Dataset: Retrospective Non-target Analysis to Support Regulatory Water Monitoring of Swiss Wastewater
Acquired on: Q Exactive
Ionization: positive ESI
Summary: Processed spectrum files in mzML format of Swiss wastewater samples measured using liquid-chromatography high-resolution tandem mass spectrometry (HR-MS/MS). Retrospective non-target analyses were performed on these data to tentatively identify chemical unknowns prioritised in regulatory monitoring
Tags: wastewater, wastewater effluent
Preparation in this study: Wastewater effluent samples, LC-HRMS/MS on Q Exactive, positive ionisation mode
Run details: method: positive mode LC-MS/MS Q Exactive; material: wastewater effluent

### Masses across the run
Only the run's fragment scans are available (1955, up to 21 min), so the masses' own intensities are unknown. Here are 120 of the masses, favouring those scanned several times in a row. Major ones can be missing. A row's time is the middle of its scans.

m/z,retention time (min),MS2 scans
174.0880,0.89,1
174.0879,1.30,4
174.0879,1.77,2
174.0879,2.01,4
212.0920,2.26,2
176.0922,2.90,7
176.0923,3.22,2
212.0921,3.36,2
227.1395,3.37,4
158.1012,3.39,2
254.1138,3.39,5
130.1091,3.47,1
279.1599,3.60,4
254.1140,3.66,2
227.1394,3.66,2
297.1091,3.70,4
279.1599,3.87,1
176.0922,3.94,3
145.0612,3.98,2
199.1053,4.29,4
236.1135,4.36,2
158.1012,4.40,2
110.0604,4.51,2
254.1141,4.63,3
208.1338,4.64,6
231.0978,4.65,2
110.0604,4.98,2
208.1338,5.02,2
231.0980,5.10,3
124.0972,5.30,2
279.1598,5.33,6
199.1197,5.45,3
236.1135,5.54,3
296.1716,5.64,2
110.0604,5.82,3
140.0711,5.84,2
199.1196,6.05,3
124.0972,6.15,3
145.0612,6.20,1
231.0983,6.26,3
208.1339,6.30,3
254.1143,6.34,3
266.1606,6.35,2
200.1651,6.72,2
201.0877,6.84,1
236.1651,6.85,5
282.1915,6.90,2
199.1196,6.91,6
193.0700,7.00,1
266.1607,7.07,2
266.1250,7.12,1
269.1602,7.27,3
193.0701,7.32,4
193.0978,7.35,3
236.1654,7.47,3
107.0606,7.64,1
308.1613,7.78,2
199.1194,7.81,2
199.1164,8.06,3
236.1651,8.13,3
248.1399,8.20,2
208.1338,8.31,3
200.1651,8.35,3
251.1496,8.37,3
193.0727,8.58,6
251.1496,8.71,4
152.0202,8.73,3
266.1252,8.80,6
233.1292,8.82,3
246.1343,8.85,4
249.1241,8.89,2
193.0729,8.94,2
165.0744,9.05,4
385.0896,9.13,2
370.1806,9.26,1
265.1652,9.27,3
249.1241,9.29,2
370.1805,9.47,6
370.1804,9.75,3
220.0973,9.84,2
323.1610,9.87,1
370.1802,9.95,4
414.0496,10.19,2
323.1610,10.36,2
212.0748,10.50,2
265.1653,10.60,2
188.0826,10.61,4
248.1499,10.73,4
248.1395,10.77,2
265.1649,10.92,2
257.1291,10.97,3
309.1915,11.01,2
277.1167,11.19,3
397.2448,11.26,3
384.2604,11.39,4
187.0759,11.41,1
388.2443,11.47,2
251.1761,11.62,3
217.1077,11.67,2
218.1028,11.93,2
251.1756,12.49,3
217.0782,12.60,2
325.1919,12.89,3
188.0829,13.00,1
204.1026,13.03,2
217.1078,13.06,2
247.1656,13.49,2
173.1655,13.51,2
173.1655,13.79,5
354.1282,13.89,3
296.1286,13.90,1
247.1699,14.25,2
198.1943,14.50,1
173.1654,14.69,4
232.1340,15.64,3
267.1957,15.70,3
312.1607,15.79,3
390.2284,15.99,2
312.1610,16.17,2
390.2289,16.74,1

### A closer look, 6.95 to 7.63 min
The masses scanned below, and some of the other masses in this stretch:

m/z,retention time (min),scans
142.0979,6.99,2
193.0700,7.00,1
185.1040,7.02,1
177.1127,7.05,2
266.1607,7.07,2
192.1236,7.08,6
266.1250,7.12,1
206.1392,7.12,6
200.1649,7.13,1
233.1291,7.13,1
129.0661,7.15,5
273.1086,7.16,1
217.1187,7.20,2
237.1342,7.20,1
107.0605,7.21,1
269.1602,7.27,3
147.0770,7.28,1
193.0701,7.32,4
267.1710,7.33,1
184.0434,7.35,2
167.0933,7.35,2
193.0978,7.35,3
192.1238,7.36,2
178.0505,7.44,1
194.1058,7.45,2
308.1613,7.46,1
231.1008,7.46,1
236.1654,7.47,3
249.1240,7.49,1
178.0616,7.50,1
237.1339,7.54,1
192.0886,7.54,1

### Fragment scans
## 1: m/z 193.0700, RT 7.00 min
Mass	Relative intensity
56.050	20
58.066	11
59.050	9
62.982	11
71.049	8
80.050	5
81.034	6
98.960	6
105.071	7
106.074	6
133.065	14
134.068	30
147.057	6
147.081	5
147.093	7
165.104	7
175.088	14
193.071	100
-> Small ions: 81.034 C5H5O+, 71.049 C4H7O+, 59.050 C3H7O+, 58.066 C3H8N+, 56.050 C3H6N+. No formula scored well. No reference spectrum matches.

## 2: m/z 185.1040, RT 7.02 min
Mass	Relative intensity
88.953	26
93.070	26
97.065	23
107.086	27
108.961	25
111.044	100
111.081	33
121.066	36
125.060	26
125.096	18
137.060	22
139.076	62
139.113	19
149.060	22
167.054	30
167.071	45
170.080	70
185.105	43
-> C7H13N4O2+; most likely C7H12N4O2 as [M+H]+. No structure assigned.

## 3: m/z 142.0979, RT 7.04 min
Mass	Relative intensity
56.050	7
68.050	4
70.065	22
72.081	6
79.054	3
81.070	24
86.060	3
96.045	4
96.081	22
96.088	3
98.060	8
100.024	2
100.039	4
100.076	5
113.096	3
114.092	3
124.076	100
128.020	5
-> Ion formula C6H12N3O+; adduct and structure open. May be an in-source fragment.

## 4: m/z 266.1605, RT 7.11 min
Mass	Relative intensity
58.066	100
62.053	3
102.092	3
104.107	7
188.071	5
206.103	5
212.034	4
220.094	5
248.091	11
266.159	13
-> Ion formula probably C11H24NO6+. (p = 0.58).
Peak assignments: 58.066 C3H8N+; 104.107 C5H14NO+; 206.103 C8H16NO5+; 266.159 C11H24NO6+ precursor

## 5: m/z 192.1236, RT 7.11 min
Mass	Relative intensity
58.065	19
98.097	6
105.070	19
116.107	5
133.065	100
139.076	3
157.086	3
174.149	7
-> Ion formula probably C8H18NO4+. The call may need more than this one scan.

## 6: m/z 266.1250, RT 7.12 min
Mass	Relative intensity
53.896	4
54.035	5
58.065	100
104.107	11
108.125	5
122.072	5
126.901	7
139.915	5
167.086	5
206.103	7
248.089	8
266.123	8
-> Small ions: 122.072 C6H8N3+, 104.107 C5H14NO+, 58.065 C3H8N+. No formula scored well. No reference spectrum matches.

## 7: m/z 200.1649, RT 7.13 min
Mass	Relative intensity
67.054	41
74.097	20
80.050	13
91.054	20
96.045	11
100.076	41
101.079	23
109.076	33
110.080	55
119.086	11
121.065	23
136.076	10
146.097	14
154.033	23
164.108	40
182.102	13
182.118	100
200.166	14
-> Ion formula probably C11H22NO2+.

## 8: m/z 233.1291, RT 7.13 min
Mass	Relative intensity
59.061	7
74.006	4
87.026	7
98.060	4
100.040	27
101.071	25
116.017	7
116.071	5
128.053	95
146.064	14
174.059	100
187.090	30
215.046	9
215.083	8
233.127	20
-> Small ions: 101.071 C4H9N2O+, 100.040 C4H6NO2+, 59.061 C2H7N2+. No formula scored well. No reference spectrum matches.

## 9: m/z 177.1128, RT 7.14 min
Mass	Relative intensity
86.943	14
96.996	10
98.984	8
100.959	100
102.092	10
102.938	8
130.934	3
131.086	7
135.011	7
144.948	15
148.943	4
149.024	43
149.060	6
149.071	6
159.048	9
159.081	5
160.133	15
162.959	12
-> Small ions: 102.092 C5H12NO+. No formula scored well. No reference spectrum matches.

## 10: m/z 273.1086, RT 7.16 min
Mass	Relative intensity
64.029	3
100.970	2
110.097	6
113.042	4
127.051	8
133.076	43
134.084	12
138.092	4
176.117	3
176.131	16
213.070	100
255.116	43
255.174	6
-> Small ions: 133.076 C8H9N2+, 127.051 C5H7N2O2+, 110.097 C7H12N+. No formula scored well. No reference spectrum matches.

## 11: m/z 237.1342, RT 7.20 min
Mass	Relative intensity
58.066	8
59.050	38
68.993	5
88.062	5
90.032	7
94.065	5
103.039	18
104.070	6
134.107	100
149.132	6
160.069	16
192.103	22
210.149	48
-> Ion formula C10H21O6+; adduct and structure open. This scan alone may not settle the call. Much of the strong signal is not assigned to this ion.

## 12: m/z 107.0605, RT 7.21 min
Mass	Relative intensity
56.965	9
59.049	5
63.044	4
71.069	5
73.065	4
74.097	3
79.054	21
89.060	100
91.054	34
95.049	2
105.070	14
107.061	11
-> Ion formula probably C6H7N2+. The call may need more than this one scan. Much of the strong signal is not assigned to this ion.

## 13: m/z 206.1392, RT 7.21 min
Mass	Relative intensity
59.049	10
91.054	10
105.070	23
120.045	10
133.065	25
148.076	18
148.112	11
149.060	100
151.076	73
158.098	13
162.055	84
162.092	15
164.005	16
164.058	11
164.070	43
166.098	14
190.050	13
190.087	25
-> Small ions: 59.049 C3H7O+. No formula scored well. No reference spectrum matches.

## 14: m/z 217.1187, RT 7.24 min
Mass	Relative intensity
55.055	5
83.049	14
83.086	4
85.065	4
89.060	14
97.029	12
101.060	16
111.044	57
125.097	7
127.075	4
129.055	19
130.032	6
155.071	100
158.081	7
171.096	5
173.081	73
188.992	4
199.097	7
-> Ranked ion formulas (unconfirmed): C9H17N2O4+, score 0.62. The first would be C9H16N2O4 as [M+H]+. Assuming C9H17N2O4+: peaks explained: 173.081 C8H13O4+, 158.081 C7H12NO3+, 155.071 C8H11O3+, 129.055 C6H9O3+, 127.075 C7H11O2+, 125.097 C8H13O+, 111.044 C6H7O2+, 101.060 C5H9O2+, 97.029 C5H5O2+, 89.060 C4H9O2+, 83.086 C6H11+, 83.049 C5H7O+, 55.055 C4H7+. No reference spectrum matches.

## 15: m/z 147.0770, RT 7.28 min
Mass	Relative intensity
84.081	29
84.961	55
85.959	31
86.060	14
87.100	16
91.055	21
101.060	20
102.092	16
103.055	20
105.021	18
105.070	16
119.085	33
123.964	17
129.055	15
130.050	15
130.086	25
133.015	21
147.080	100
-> Ion formula C5H11N2O3+; adduct and structure open. This scan alone may not settle the call.

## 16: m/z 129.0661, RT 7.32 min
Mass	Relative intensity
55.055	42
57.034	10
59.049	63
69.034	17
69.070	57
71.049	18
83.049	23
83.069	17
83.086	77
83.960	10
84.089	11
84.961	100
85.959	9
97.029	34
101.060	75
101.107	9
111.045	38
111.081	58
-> Ion formula C5H9N2O2+; adduct and structure open.

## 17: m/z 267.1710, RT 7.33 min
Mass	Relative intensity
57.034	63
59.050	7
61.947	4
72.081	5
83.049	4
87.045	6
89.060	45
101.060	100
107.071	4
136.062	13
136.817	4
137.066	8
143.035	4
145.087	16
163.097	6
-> Small ions: 145.087 C7H13O3+, 101.060 C5H9O2+, 89.060 C4H9O2+, 87.045 C4H7O2+, 59.050 C3H7O+, 57.034 C3H5O+. Possible markers: 89.060 (polyethylene glycol unit). No formula scored well. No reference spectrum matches.

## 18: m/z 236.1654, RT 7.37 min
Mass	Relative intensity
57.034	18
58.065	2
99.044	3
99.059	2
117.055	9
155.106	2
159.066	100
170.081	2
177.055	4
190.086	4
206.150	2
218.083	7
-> Small ions: 57.034 C3H5O+. No formula scored well. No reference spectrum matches.

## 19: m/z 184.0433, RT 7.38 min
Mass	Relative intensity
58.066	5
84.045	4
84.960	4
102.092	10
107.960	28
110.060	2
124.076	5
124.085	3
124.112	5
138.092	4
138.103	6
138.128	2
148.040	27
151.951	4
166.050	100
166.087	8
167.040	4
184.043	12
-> No formula scored well. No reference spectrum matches.

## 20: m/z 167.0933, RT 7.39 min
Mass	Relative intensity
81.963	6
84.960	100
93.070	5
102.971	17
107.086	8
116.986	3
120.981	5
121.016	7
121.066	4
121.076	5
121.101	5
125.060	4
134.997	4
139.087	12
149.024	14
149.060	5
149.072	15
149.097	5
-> Ion formula probably C7H11N4O+. Much of the strong signal is not assigned to this ion.

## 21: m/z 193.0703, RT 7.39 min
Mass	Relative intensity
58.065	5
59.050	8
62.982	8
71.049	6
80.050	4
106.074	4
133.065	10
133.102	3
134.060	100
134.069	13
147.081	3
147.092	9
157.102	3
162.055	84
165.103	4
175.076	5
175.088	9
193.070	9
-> Small ions: 71.049 C4H7O+, 59.050 C3H7O+, 58.065 C3H8N+. No formula scored well. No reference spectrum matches.

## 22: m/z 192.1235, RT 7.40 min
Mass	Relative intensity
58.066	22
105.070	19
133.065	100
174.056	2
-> Ion formula probably C8H18NO4+. The call may need more than this one scan.

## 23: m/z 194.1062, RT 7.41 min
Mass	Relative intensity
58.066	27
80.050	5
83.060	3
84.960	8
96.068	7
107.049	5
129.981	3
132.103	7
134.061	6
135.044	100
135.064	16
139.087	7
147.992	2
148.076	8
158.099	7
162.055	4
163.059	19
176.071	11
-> Small ions: 148.076 C9H10NO+, 139.087 C7H11N2O+, 58.066 C3H8N+. No formula scored well. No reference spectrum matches.

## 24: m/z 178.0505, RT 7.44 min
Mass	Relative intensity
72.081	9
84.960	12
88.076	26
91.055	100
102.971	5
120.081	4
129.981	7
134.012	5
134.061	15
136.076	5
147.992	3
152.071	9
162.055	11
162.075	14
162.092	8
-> Ion formula probably C9H8NO3+. (p = 0.69).
Peak assignments: 91.055 C7H7+; 134.061 C8H8NO+

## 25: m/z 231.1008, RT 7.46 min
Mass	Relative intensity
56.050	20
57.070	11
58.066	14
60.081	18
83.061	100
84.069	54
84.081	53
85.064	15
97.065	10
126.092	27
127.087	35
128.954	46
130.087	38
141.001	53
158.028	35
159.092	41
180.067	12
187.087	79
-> Small ions: 159.092 C10H11N2+, 127.087 C6H11N2O+, 126.092 C7H12NO+, 97.065 C6H9O+, 84.081 C5H10N+, 83.061 C4H7N2+, 60.081 C3H10N+, 58.066 C3H8N+, 57.070 C4H9+, 56.050 C3H6N+. Possible markers: 159.092 (tryptophan immonium), 84.081 (lysine or pipecolate immonium). No formula scored well. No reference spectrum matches.

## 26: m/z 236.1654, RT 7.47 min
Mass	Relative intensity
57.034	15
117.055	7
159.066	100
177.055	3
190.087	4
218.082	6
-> Small ions: 57.034 C3H5O+. No formula scored well. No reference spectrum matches.

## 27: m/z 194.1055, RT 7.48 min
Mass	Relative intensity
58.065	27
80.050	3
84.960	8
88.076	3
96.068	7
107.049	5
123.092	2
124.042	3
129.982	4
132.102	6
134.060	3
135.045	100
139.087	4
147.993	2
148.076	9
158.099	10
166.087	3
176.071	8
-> Small ions: 58.065 C3H8N+. No formula scored well. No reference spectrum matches.

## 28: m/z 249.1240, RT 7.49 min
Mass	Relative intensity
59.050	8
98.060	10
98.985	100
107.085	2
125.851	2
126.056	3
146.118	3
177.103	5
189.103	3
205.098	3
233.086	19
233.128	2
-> Small ions: 98.060 C5H8NO+, 59.050 C3H7O+. No formula scored well. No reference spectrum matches.

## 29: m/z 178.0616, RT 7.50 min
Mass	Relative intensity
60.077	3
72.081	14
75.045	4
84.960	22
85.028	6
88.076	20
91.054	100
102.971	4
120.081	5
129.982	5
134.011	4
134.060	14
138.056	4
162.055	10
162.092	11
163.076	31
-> Ion formula C8H8N3O2+; adduct and structure open. This scan alone may not settle the call.

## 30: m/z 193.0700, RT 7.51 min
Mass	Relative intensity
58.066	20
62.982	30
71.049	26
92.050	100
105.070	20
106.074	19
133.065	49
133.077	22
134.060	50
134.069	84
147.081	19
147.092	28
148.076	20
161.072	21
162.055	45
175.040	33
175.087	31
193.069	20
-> Small ions: 105.070 C8H9+, 71.049 C4H7O+, 58.066 C3H8N+. No formula scored well. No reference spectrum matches.

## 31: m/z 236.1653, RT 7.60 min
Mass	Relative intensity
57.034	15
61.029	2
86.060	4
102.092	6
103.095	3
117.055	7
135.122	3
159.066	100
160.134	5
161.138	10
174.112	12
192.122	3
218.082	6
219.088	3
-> Small ions: 102.092 C5H12NO+, 57.034 C3H5O+. No formula scored well. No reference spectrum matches.

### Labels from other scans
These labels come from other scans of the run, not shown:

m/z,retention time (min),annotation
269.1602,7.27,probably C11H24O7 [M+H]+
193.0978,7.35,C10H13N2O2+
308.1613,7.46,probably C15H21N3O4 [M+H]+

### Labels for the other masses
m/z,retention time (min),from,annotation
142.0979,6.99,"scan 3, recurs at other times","probably C6H12N3O+ (perhaps background, or a peak's tail)"
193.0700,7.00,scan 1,unknown
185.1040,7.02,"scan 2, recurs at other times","probably C7H12N4O2 [M+H]+ (perhaps background, or a peak's tail)"
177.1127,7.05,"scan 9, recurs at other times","unknown (perhaps background, or a peak's tail)"
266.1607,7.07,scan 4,tentatively C11H24NO6+
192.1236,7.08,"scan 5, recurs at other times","tentatively C8H18NO4+ (perhaps background, or a peak's tail)"
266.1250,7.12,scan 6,unknown
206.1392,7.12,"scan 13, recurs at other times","unknown (perhaps background, or a peak's tail)"
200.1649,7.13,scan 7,tentatively C11H22NO2+
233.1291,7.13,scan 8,unknown
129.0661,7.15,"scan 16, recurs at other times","probably C5H9N2O2+ (perhaps background, or a peak's tail)"
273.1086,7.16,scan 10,unknown
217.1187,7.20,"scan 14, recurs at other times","unknown (perhaps background, or a peak's tail)"
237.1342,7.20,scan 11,probably C10H21O6+ (the spectrum may be mixed)
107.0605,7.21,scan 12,tentatively C6H7N2+ (the spectrum may be mixed)
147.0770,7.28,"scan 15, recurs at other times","probably C5H11N2O3+ (perhaps background, or a peak's tail)"
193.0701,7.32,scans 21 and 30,unknown
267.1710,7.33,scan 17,unknown
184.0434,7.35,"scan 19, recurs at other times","unknown (perhaps background, or a peak's tail)"
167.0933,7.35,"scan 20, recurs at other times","tentatively C7H11N4O+ (the spectrum may be mixed) (perhaps background, or a peak's tail)"
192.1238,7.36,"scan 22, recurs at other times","tentatively C8H18NO4+ (perhaps background, or a peak's tail)"
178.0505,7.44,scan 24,tentatively C9H8NO3+
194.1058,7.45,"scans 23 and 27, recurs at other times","unknown (perhaps background, or a peak's tail)"
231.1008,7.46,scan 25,unknown
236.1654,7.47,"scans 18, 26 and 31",unknown
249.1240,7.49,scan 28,unknown
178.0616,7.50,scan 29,probably C8H8N3O2+
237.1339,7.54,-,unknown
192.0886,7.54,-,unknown